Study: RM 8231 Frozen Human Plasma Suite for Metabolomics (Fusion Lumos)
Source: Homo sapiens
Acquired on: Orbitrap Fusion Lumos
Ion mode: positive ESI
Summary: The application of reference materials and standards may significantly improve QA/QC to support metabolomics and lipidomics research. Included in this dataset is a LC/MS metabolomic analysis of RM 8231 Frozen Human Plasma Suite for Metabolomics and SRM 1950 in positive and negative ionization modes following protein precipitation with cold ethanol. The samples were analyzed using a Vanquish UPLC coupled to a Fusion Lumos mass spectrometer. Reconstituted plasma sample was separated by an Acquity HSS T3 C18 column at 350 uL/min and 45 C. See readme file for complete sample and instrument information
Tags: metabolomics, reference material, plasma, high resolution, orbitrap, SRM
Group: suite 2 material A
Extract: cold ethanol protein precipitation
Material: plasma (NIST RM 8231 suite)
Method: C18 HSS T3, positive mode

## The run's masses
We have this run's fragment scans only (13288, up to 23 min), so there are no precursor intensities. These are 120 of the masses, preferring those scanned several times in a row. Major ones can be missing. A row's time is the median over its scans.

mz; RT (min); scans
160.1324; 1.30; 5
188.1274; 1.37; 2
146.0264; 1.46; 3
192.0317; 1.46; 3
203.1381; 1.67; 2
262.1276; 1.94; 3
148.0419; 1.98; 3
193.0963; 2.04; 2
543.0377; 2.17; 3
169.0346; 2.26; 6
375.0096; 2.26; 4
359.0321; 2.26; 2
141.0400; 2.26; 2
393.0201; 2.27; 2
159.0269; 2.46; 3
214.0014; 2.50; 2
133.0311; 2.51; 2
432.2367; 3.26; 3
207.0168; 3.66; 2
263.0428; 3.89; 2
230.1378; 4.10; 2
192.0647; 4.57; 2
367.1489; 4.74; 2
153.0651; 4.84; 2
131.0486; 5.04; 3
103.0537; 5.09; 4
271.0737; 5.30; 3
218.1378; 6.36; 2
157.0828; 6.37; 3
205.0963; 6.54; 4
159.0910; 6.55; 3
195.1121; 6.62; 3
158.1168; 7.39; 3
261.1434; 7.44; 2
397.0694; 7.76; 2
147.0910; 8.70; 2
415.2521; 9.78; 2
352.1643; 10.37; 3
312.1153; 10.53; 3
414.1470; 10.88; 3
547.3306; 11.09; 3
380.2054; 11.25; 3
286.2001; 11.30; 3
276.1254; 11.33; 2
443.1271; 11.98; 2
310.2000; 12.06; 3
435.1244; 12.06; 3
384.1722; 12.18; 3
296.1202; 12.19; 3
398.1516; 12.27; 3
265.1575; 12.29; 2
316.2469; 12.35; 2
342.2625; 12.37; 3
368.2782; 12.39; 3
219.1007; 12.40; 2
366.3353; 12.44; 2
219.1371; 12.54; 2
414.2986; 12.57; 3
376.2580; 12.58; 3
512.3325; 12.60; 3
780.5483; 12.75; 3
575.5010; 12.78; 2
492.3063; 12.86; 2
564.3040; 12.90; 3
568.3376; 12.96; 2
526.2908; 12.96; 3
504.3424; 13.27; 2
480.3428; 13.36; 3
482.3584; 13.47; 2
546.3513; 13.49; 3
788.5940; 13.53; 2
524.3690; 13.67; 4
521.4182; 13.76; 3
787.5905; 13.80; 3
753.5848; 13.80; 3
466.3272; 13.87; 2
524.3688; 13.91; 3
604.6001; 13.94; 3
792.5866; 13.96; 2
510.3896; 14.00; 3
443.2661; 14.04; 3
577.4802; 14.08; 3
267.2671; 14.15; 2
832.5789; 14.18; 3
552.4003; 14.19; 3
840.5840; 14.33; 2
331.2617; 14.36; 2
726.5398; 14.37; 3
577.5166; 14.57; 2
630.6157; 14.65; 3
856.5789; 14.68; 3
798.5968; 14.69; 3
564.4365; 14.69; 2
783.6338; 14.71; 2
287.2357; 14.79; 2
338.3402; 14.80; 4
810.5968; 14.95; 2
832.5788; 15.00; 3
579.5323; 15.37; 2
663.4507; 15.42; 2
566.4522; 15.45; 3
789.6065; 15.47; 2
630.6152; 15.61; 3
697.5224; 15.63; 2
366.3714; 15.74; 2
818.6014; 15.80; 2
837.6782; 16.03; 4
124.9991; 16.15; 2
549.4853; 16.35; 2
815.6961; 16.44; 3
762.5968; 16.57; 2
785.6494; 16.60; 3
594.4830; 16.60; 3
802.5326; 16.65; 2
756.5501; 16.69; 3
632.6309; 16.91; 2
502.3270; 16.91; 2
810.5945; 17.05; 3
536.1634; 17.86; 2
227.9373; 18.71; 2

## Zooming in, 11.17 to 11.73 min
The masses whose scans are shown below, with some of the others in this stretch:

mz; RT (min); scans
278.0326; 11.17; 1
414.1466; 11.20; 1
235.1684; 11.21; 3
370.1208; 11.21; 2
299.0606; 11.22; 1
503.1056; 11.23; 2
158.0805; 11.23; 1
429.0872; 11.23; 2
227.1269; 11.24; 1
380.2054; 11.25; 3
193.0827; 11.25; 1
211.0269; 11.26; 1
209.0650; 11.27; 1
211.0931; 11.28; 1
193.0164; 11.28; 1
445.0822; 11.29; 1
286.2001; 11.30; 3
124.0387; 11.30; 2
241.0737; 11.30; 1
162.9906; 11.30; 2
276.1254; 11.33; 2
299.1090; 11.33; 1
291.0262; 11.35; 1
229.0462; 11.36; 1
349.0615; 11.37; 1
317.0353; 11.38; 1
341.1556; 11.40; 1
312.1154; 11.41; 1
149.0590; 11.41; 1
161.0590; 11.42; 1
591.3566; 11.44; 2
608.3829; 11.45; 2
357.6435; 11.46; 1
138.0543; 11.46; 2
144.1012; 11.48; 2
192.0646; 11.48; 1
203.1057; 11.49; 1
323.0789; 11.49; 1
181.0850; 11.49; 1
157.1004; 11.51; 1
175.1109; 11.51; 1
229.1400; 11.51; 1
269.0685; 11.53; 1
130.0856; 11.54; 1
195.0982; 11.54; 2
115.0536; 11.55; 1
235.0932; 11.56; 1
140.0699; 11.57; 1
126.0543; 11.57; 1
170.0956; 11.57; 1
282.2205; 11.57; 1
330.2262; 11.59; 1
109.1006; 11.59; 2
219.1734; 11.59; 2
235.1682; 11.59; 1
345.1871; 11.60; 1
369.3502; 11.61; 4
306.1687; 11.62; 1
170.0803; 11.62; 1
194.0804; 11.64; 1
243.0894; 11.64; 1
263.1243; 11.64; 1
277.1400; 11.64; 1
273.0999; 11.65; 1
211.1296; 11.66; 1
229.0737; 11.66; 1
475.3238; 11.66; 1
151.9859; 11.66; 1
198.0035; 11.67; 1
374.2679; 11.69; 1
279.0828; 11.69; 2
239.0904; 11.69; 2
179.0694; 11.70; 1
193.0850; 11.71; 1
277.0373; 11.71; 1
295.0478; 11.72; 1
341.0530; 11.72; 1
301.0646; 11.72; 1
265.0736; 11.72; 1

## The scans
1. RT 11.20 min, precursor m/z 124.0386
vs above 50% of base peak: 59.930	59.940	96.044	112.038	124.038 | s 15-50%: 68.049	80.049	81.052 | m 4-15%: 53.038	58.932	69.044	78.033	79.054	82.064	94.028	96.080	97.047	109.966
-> C6H6NO2+; most likely C6H5NO2 as [M+H]+. No structure assigned. (p = 0.72).
Annotated peaks: 53.038: C4H5+ (C2HNO2 lost); 68.049: C4H6N+ (C2O2 lost); 78.033: C5H4N+ (CH2O2 lost); 80.049: C5H6N+ (CO2 lost); 94.028: C5H4NO+ (CH2O lost); 96.044: C5H6NO+ (CO lost); 124.038: precursor
Possible structures for C6H5NO2 [M+H]+ (probability): nicotinic acid, O=C(O)c1cccnc1 22%; 5-hydroxypyridine-2-carbaldehyde, O=Cc1ccc(O)cn1 11%; none of these 67%

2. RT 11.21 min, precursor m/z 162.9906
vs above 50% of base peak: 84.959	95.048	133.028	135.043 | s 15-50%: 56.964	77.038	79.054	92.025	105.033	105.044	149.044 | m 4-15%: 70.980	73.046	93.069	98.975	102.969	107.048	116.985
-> Reads as calcium adduct ion (CaC3H7O5+). (p = 0.51)

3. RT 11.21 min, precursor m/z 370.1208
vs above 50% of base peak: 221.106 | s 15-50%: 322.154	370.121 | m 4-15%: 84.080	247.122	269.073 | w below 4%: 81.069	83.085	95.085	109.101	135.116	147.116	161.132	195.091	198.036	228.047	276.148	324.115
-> C19H20N3O3S+; most likely C19H19N3O3S as [M+H]+. No structure assigned. (p = 0.88).
Annotated peaks: 84.080: C5H10N+; 221.106: C15H13N2+ (C4H7NO3S lost); 247.122: C17H15N2+ (C2H5NO3S lost); 269.073: C15H13N2OS+ (C4H7NO2 lost); 322.154: C19H20N3O2+ (OS lost); 370.121: precursor
Possible structures for C19H19N3O3S [M+H]+ (probability): O=C(O)CN1CCN(C2=Nc3ccccc3[S+]([O-])c3ccccc32)CC1 (in silico) 17%; none of these 83%

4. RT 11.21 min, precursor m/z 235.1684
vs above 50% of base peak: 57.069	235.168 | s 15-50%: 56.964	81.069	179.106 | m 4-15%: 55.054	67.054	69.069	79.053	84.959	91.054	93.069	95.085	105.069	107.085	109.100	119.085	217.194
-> [M+H]+ of C15H22O2; a weak lead is 3,5-Ditert-butyl-4-hydroxybenzaldehyde, CC(C)(C)c1cc(C=O)cc(C(C)(C)C)c1O or something close to it. (p = 0.54).
Annotated peaks: 55.054: C4H7+ (C11H16O2 lost); 57.069: C4H9+ (C11H14O2 lost); 67.054: C5H7+ (C10H16O2 lost); 69.069: C5H9+ (C10H14O2 lost); 79.053: C6H7+ (C9H16O2 lost); 81.069: C6H9+ (C9H14O2 lost); 91.054: C7H7+ (C8H16O2 lost); 93.069: C7H9+ (C8H14O2 lost); 95.085: C7H11+ (C8H12O2 lost); 105.069: C8H9+ (C7H14O2 lost); 107.085: C8H11+ (C7H12O2 lost); 109.100: C8H13+ (C7H10O2 lost); 119.085: C9H11+ (C6H12O2 lost); 179.106: C11H15O2+ (C4H8 lost); 235.168: precursor
Possible structures for C15H22O2 [M+H]+ (probability): 3,5-Ditert-butyl-4-hydroxybenzaldehyde, CC(C)(C)c1cc(C=O)cc(C(C)(C)C)c1O 36%; 3,5-Di-tert-butylsalicylaldehyde, CC(C)(C)c1cc(C=O)c(O)c(C(C)(C)C)c1 12%; none of these 52%

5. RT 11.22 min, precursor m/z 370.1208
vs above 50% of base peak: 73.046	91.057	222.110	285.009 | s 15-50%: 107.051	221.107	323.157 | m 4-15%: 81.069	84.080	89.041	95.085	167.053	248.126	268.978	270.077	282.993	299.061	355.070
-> Likely siloxane background ion. (p = 0.82)

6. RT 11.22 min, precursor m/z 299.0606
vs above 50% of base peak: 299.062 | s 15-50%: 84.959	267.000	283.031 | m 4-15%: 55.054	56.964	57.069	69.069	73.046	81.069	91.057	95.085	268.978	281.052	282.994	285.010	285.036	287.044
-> Small ions: 95.085 C7H11+, 81.069 C6H9+, 69.069 C5H9+, 57.069 C4H9+, 55.054 C4H7+. Formula: undetermined. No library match.

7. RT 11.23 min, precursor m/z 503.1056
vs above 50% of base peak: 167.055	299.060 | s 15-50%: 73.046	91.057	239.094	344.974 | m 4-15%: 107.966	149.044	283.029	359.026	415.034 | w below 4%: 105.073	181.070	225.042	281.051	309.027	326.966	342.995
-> Likely siloxane background ion. (p = 0.95)

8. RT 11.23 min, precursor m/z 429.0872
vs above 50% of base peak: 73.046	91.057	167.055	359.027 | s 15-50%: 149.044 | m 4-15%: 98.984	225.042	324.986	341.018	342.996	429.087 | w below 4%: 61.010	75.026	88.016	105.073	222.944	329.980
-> Likely siloxane background ion. (p = 0.95)

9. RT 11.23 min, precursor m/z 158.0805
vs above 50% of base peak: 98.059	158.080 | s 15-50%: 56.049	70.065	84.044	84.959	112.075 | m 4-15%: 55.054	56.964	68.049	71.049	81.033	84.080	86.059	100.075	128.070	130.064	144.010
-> C7H12NO3+; most likely C7H11NO3 as [M+H]+. No structure assigned. (p = 0.72).
Annotated peaks: 55.054: C4H7+ (C3H5NO3 lost); 56.049: C3H6N+ (C4H6O3 lost); 68.049: C4H6N+ (C3H6O3 lost); 70.065: C4H8N+ (C3H4O3 lost); 71.049: C4H7O+ (C3H5NO2 lost); 81.033: C5H5O+ (C2H7NO2 lost); 84.044: C4H6NO+ (C3H6O2 lost); 84.080: C5H10N+ (C2H2O3 lost); 86.059: C4H8NO+ (C3H4O2 lost); 98.059: C5H8NO+ (C2H4O2 lost); 100.075: C5H10NO+ (C2H2O2 lost); 112.075: C6H10NO+ (CH2O2 lost); 128.070: C6H10NO2+ (CH2O lost); 158.080: precursor

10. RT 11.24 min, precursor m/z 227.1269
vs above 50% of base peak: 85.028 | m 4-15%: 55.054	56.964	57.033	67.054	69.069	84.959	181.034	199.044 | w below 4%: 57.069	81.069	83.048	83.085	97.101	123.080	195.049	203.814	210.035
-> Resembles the [M+H]+ spectrum of 3-hydroxy-C8-homoserine lactone (CCCCCC(O)CC(=O)NC1CCOC1=O, m/z 244.1543); the precursor differs by -H3N. Ion formula C12H19O4+. The scaffold is a hypothesis.
Annotated peaks: 55.054: C4H7+ (C8H12O4 lost); 57.033: C3H5O+ (C9H14O3 lost); 67.054: C5H7+ (C7H12O4 lost); 69.069: C5H9+ (C7H10O4 lost); 81.069: C6H9+ (C6H10O4 lost); 83.048: C5H7O+ (C7H12O3 lost); 83.085: C6H11+ (C6H8O4 lost); 85.028: C4H5O2+ (C8H14O2 lost); 97.101: C7H13+ (C5H6O4 lost)

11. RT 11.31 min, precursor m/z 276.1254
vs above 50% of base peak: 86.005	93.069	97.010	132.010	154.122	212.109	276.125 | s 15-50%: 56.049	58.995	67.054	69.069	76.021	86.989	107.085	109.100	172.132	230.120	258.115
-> Ion formula C12H22NO4S+; adduct and structure open. (p = 1.00).
Annotated peaks: 56.049: C3H6N+; 58.995: C2H3S+; 67.054: C5H7+; 69.069: C5H9+; 76.021: C2H6NS+; 86.005: C3H4NS+ (C9H18O4 lost); 86.989: C3H3OS+ (C9H19NO3 lost); 93.069: C7H9+ (C5H13NO4S lost); 97.010: C5H5S+ (C7H17NO4 lost); 107.085: C8H11+ (C4H11NO4S lost); 109.100: C8H13+ (C4H9NO4S lost); 132.010: C4H6NO2S+ (C8H16O2 lost); 154.122: C9H16NO+ (C3H6O3S lost); 172.132: C9H18NO2+ (C3H4O2S lost); 212.109: C11H18NOS+ (CH2O2 + H2O lost); 230.120: C11H20NO2S+ (CH2O2 lost); 258.115: C12H20NO3S+ (H2O lost); 276.125: precursor

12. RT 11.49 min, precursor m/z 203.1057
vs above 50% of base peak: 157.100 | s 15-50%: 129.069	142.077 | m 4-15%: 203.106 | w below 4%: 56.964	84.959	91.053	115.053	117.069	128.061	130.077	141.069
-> Ion formula C13H15O2+; adduct and structure open. (p = 1.00).
Annotated peaks: 129.069: C10H9+ (C3H6O2 lost); 142.077: C11H10+•; 157.100: C12H13+ (CH2O2 lost); 203.106: precursor

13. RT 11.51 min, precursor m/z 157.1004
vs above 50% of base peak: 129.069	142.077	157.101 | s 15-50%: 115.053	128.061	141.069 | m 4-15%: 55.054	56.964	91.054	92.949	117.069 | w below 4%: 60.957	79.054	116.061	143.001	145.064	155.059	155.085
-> Ion formula C12H13+; adduct and structure open. (p = 1.00).
Annotated peaks: 55.054: C4H7+ (C8H6 lost); 91.054: C7H7+ (C5H6 lost); 115.053: C9H7+ (C3H6 lost); 117.069: C9H9+ (C3H4 lost); 128.061: C10H8+•; 129.069: C10H9+ (C2H4 lost); 141.069: C11H9+ (CH4 lost); 142.077: C11H10+•; 157.101: precursor

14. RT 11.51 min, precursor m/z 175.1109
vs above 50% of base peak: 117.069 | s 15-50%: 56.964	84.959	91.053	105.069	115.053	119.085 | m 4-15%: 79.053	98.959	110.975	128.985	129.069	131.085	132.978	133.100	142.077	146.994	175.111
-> Ion formula C12H15O+; adduct and structure open. (p = 0.99).
Annotated peaks: 79.053: C6H7+ (C6H8O lost); 91.053: C7H7+ (C5H8O lost); 105.069: C8H9+ (C4H6O lost); 115.053: C9H7+ (C3H8O lost); 117.069: C9H9+ (C3H6O lost); 119.085: C9H11+ (C3H4O lost); 129.069: C10H9+ (C2H6O lost); 131.085: C10H11+ (C2H4O lost); 133.100: C10H13+ (C2H2O lost); 175.111: precursor

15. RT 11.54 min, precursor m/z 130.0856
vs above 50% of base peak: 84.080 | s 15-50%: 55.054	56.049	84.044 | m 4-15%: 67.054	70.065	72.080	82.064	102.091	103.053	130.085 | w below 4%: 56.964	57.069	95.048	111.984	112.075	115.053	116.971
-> Ion formula C6H12NO2+; adduct and structure open. (p = 1.00).
Annotated peaks: 55.054: C4H7+ (C2H5NO2 lost); 56.049: C3H6N+ (C3H6O2 lost); 67.054: C5H7+ (CH5NO2 lost); 70.065: C4H8N+ (C2H4O2 lost); 72.080: C4H10N+ (C2H2O2 lost); 82.064: C5H8N+ (CH4O2 lost); 84.044: C4H6NO+ (C2H6O lost); 84.080: C5H10N+ (CH2O2 lost); 102.091: C5H12NO+ (CO lost); 130.085: precursor

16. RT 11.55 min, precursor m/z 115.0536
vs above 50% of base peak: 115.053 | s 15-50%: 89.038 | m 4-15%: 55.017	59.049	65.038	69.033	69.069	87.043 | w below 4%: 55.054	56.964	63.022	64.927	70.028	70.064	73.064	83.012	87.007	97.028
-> Small ions: 89.038 C7H5+, 63.022 C5H3+. Formula: undetermined. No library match.

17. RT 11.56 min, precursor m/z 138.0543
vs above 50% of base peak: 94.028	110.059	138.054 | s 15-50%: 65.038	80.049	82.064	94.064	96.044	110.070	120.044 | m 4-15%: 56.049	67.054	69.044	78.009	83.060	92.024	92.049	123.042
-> Ion formula C7H8NO2+; adduct and structure open. (p = 0.99).
Annotated peaks: 56.049: C3H6N+ (C4H2O2 lost); 65.038: C5H5+ (C2H3NO2 lost); 67.054: C5H7+ (C2HNO2 lost); 80.049: C5H6N+ (C2H2O2 lost); 82.064: C5H8N+ (C2O2 lost); 92.024: C6H4O+•; 92.049: C6H6N+ (CH2O2 lost); 94.028: C5H4NO+ (C2H4O lost); 94.064: C6H8N+ (CO2 lost); 96.044: C5H6NO+ (C2H2O lost); 110.059: C6H8NO+ (CO lost); 120.044: C7H6NO+ (H2O lost); 138.054: precursor

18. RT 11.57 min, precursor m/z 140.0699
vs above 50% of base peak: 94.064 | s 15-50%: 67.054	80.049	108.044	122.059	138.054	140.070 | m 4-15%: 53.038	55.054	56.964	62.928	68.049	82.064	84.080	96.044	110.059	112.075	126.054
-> Ion formula C7H10NO2+; adduct and structure open. (p = 1.00).
Annotated peaks: 53.038: C4H5+ (C3H5NO2 lost); 55.054: C4H7+ (C3H3NO2 lost); 67.054: C5H7+ (C2H3NO2 lost); 68.049: C4H6N+ (C3H4O2 lost); 80.049: C5H6N+ (C2H4O2 lost); 82.064: C5H8N+ (C2H2O2 lost); 84.080: C5H10N+ (C2O2 lost); 94.064: C6H8N+ (CH2O2 lost); 96.044: C5H6NO+ (C2H4O lost); 108.044: C6H6NO+ (CH4O lost); 110.059: C6H8NO+ (CH2O lost); 112.075: C6H10NO+ (CO lost); 122.059: C7H8NO+ (H2O lost); 126.054: C6H8NO2+ (CH2 lost); 140.070: precursor
Possible structures (probability): deferiprone, Cc1c(O)c(=O)ccn1C as [M+H]+ 7%; 5-(hydroxymethyl)-1-methylpyrrole-2-carbaldehyde, Cn1c(C=O)ccc1CO as [M+H]+ 6%; 1,4-dimethylpyridin-1-ium-2,3-diol, Cc1cc[n+](C)c(O)c1O as [M+H]+ 3%; none of these 84%

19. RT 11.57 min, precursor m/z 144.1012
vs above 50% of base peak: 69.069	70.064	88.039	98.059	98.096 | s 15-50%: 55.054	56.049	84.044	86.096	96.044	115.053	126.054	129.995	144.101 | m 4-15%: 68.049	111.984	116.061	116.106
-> Ion formula C7H14NO2+; adduct and structure open. (p = 0.99).
Annotated peaks: 55.054: C4H7+ (C3H7NO2 lost); 56.049: C3H6N+ (C4H8O2 lost); 68.049: C4H6N+ (C3H8O2 lost); 69.069: C5H9+ (C2H5NO2 lost); 70.064: C4H8N+ (C3H6O2 lost); 84.044: C4H6NO+ (C3H8O lost); 86.096: C5H12N+ (C2H2O2 lost); 88.039: C3H6NO2+ (C4H8 lost); 96.044: C5H6NO+; 98.059: C5H8NO+ (C2H6O lost); 98.096: C6H12N+ (CH2O2 lost); 116.106: C6H14NO+ (CO lost); 144.101: precursor

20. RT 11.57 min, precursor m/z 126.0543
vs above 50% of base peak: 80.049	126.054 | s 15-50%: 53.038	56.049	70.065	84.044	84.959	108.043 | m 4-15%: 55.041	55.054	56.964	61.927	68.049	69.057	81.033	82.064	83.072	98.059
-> Ion formula C6H8NO2+; adduct and structure open. (p = 1.00).
Annotated peaks: 53.038: C4H5+ (C2H3NO2 lost); 55.054: C4H7+ (C2HNO2 lost); 56.049: C3H6N+ (C3H2O2 lost); 68.049: C4H6N+ (C2H2O2 lost); 70.065: C4H8N+ (C2O2 lost); 80.049: C5H6N+ (CH2O2 lost); 81.033: C5H5O+ (CH3NO lost); 82.064: C5H8N+ (CO2 lost); 84.044: C4H6NO+ (C2H2O lost); 98.059: C5H8NO+ (CO lost); 108.043: C6H6NO+ (H2O lost); 126.054: precursor

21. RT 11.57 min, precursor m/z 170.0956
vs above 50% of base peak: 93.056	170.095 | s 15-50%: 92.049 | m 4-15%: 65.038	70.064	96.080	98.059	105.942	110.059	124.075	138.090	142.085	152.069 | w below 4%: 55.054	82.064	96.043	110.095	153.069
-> Ion formula C12H12N+; adduct and structure open. (p = 1.00). Class: Benzene and substituted derivatives.
Annotated peaks: 55.054: C4H7+ (C8H5N lost); 65.038: C5H5+ (C7H7N lost); 70.064: C4H8N+ (C8H4 lost); 82.064: C5H8N+ (C7H4 lost); 92.049: C6H6N+ (C6H6 lost); 93.056: C6H7N+•; 153.069: C12H9+ (NH3 lost); 170.095: precursor

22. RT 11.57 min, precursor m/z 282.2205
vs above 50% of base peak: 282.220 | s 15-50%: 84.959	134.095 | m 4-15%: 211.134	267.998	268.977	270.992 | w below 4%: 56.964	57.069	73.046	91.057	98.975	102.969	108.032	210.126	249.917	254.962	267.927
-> Ion formula C20H28N+; adduct and structure open. (p = 0.98).
Annotated peaks: 57.069: C4H9+; 134.095: C9H12N+ (C11H16 lost); 210.126: C15H16N+ (C5H12 lost); 211.134: C15H17N+•; 282.220: precursor
Possible structures for C20H27N [M+H]+ (probability): N-phenyl-4-(2,4,4-trimethylpentan-2-yl)aniline, CC(C)(C)CC(C)(C)c1ccc(Nc2ccccc2)cc1 15%; DBDPA, CC(C)(C)c1ccc(Nc2ccc(C(C)(C)C)cc2)cc1 4%; none of these 81%

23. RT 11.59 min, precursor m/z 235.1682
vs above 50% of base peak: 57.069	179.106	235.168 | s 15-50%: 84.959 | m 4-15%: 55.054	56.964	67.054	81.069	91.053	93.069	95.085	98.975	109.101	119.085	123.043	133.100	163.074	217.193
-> Ion formula C15H23O2+; adduct and structure open. (p = 1.00).
Annotated peaks: 55.054: C4H7+ (C11H16O2 lost); 57.069: C4H9+ (C11H14O2 lost); 67.054: C5H7+ (C10H16O2 lost); 81.069: C6H9+ (C9H14O2 lost); 91.053: C7H7+ (C8H16O2 lost); 93.069: C7H9+ (C8H14O2 lost); 95.085: C7H11+ (C8H12O2 lost); 109.101: C8H13+ (C7H10O2 lost); 119.085: C9H11+ (C6H12O2 lost); 123.043: C7H7O2+ (C8H16 lost); 133.100: C10H13+ (C5H10O2 lost); 163.074: C10H11O2+ (C5H12 lost); 179.106: C11H15O2+ (C4H8 lost); 235.168: precursor

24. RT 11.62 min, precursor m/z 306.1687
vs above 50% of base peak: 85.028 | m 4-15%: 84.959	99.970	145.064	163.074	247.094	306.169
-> Ion formula C17H24NO4+; adduct and structure open. (p = 1.00).
Annotated peaks: 85.028: C4H5O2+; 145.064: C10H9O+ (C7H15NO3 lost); 163.074: C10H11O2+ (C7H13NO2 lost); 247.094: C14H15O4+ (C3H9N lost); 306.169: precursor

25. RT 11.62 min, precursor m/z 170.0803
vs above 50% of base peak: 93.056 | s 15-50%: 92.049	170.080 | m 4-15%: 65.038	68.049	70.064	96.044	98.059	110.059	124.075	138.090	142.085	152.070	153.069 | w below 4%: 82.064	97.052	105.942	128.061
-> C8H12NO3+; most likely C8H11NO3 as [M+H]+. No structure assigned. (p = 0.70).
Annotated peaks: 65.038: C5H5+ (C3H7NO3 lost); 68.049: C4H6N+ (C4H6O3 lost); 70.064: C4H8N+ (C4H4O3 lost); 92.049: C6H6N+ (C2H6O3 lost); 93.056: C6H7N+•; 96.044: C5H6NO+ (C3H6O2 lost); 98.059: C5H8NO+ (C3H4O2 lost); 110.059: C6H8NO+ (C2H4O2 lost); 124.075: C7H10NO+ (CH2O2 lost); 142.085: C7H12NO2+ (CO lost); 152.070: C8H10NO2+ (H2O lost); 170.080: precursor
Possible structures for C8H11NO3 [M+H]+ (probability): pyridoxine, Cc1ncc(CO)c(CO)c1O 12%; 2-hydroxy-1-[1-(2-hydroxyethyl)pyrrol-2-yl]ethanone, O=C(CO)c1cccn1CCO 6%; 7-(hydroxymethyl)-2,3-dihydro-1H-pyrrolizine-1,2-diol, OCc1ccn2c1C(O)C(O)C2 4%; none of these 78%

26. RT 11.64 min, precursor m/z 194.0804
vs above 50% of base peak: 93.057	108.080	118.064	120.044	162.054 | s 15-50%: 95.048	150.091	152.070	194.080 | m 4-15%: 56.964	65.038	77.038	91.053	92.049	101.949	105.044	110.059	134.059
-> Ion formula C10H12NO3+; adduct and structure open. (p = 1.00). Class: Benzene and substituted derivatives.
Annotated peaks: 65.038: C5H5+ (C5H7NO3 lost); 77.038: C6H5+ (C4H7NO3 lost); 91.053: C7H7+ (C3H5NO3 lost); 92.049: C6H6N+ (C4H6O3 lost); 93.057: C6H7N+•; 95.048: C6H7O+ (C4H5NO2 lost); 108.080: C7H10N+ (C3H2O3 lost); 110.059: C6H8NO+ (C4H4O2 lost); 118.064: C8H8N+ (C2H4O3 lost); 120.044: C7H6NO+ (C3H6O2 lost); 134.059: C8H8NO+ (C2H4O2 lost); 150.091: C9H12NO+ (CO2 lost); 152.070: C8H10NO2+ (C2H2O lost); 162.054: C9H8NO2+ (CH4O lost); 194.080: precursor

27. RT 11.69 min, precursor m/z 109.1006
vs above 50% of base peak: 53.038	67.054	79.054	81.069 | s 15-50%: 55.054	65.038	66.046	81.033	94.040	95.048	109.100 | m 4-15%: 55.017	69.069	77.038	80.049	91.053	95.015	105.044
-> Ion formula C8H13+; adduct and structure open. (p = 0.99).
Annotated peaks: 53.038: C4H5+ (C4H8 lost); 55.054: C4H7+ (C4H6 lost); 65.038: C5H5+ (C3H8 lost); 67.054: C5H7+ (C3H6 lost); 69.069: C5H9+ (C3H4 lost); 79.054: C6H7+ (C2H6 lost); 81.069: C6H9+ (C2H4 lost); 109.100: precursor

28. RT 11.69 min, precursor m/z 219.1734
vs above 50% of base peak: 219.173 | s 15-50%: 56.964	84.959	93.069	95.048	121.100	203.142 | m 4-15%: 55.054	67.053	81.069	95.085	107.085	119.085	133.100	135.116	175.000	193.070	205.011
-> Ion formula C15H23O+; adduct and structure open. (p = 1.00).
Annotated peaks: 55.054: C4H7+ (C11H16O lost); 67.053: C5H7+ (C10H16O lost); 81.069: C6H9+ (C9H14O lost); 93.069: C7H9+ (C8H14O lost); 95.048: C6H7O+ (C9H16 lost); 95.085: C7H11+ (C8H12O lost); 107.085: C8H11+ (C7H12O lost); 119.085: C9H11+ (C6H12O lost); 121.100: C9H13+ (C6H10O lost); 133.100: C10H13+ (C5H10O lost); 135.116: C10H15+ (C5H8O lost); 203.142: C14H19O+ (CH4 lost); 219.173: precursor
Possible structures for C15H24O2 [M+H-H2O]+ (probability): 3,5-Di-tert-butyl-4-hydroxybenzyl alcohol, CC(C)(C)c1cc(CO)cc(C(C)(C)C)c1O 28%; none of these 72%

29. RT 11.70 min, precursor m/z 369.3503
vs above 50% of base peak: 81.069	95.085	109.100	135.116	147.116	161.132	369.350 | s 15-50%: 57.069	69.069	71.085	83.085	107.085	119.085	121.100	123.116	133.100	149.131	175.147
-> Ion formula C27H45+; adduct and structure open. (p = 1.00).
Annotated peaks: 57.069: C4H9+; 69.069: C5H9+; 71.085: C5H11+; 81.069: C6H9+; 83.085: C6H11+; 95.085: C7H11+; 107.085: C8H11+; 109.100: C8H13+; 119.085: C9H11+; 121.100: C9H13+; 123.116: C9H15+; 133.100: C10H13+; 135.116: C10H15+; 147.116: C11H15+; 149.131: C11H17+; 161.132: C12H17+; 175.147: C13H19+ (C14H26 lost); 369.350: precursor

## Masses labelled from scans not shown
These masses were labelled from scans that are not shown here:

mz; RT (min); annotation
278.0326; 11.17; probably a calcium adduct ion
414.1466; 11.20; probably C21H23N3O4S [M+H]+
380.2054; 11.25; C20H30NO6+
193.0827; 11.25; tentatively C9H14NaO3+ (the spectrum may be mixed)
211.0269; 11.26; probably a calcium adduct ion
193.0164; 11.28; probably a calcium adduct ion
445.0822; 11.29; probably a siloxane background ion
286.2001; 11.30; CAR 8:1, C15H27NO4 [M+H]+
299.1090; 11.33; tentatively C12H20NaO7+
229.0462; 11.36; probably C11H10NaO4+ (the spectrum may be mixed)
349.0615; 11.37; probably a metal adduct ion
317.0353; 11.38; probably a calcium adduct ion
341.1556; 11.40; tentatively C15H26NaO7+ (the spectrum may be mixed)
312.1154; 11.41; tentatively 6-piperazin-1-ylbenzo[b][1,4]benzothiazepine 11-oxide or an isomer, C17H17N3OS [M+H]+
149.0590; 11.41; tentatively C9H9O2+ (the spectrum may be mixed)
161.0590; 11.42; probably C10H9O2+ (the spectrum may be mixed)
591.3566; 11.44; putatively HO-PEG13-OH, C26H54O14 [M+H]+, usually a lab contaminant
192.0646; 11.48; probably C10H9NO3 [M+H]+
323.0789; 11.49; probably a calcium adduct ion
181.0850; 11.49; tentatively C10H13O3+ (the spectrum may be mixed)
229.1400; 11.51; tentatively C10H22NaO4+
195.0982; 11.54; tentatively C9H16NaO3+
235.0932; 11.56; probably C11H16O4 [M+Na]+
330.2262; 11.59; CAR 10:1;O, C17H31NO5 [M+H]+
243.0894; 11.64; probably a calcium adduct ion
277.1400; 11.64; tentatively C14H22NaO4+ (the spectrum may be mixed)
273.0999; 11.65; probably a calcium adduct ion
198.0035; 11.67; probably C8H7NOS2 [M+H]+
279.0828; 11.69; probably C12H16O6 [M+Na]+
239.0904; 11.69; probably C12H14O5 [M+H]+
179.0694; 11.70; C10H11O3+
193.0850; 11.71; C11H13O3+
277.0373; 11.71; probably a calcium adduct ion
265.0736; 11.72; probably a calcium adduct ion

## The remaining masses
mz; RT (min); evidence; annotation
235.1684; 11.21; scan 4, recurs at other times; tentatively 3,5-Ditert-butyl-4-hydroxybenzaldehyde or an isomer, C15H22O2 [M+H]+, usually a lab contaminant (perhaps background, or a peak's tail)
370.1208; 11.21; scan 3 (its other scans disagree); probably C19H19N3O3S [M+H]+
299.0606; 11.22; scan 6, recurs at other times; no label (perhaps background, or a peak's tail)
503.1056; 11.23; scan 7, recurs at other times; probably a siloxane background ion (perhaps background, or a peak's tail)
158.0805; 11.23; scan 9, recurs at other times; probably C7H11NO3 [M+H]+ (perhaps background, or a peak's tail)
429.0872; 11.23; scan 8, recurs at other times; probably a siloxane background ion (perhaps background, or a peak's tail)
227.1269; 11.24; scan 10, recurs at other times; C12H19O4+ (perhaps background, or a peak's tail)
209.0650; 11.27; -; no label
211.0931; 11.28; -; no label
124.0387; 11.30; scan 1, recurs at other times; probably C6H5NO2 [M+H]+ (perhaps background, or a peak's tail)
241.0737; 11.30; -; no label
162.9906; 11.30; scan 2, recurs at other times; probably a calcium adduct ion (perhaps background, or a peak's tail)
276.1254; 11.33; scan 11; C12H22NO4S+
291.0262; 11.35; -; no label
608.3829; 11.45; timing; probably [M+NH4]+ of the molecule that gives 591.3566 (putatively HO-PEG13-OH), usually a lab contaminant
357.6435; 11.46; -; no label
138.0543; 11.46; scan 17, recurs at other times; C7H8NO2+ (perhaps background, or a peak's tail)
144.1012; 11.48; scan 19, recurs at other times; C7H14NO2+ (perhaps background, or a peak's tail)
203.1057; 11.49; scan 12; C13H15O2+
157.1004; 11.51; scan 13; C12H13+
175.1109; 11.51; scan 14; C12H15O+
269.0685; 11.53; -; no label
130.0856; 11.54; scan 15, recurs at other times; C6H12NO2+ (perhaps background, or a peak's tail)
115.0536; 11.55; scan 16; no label
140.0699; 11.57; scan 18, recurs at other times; C7H10NO2+ (perhaps background, or a peak's tail)
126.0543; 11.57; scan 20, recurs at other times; C6H8NO2+ (perhaps background, or a peak's tail)
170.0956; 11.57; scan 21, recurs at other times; C12H12N+ (perhaps background, or a peak's tail)
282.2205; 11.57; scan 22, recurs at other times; C20H28N+ (perhaps background, or a peak's tail)
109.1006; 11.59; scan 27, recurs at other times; C8H13+ (perhaps background, or a peak's tail)
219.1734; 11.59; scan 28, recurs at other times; C15H23O+ (perhaps background, or a peak's tail)
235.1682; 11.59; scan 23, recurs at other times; C15H23O2+ (perhaps background, or a peak's tail)
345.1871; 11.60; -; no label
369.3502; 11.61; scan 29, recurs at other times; C27H45+ (perhaps background, or a peak's tail)
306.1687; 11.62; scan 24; C17H24NO4+
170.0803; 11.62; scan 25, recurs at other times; probably C8H11NO3 [M+H]+ (perhaps background, or a peak's tail)
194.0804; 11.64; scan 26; C10H12NO3+
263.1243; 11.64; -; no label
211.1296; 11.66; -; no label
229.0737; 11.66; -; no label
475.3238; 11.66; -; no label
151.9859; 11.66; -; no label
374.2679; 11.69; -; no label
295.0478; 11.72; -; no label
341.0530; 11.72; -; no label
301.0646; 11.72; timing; probably [M+2Na-H]+ of the molecule that gives 279.0828 (C12H16O6)

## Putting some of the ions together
- At 11.44 min, 2 masses probably come from one molecule, putatively HO-PEG13-OH (C26H54O14), usually a lab contaminant: 591.3566 [M+H]+ and 608.3829 [M+NH4]+.
- At 11.69 min, 2 masses probably come from one molecule, C12H16O6: 279.0828 [M+Na]+ and 301.0646 [M+2Na-H]+.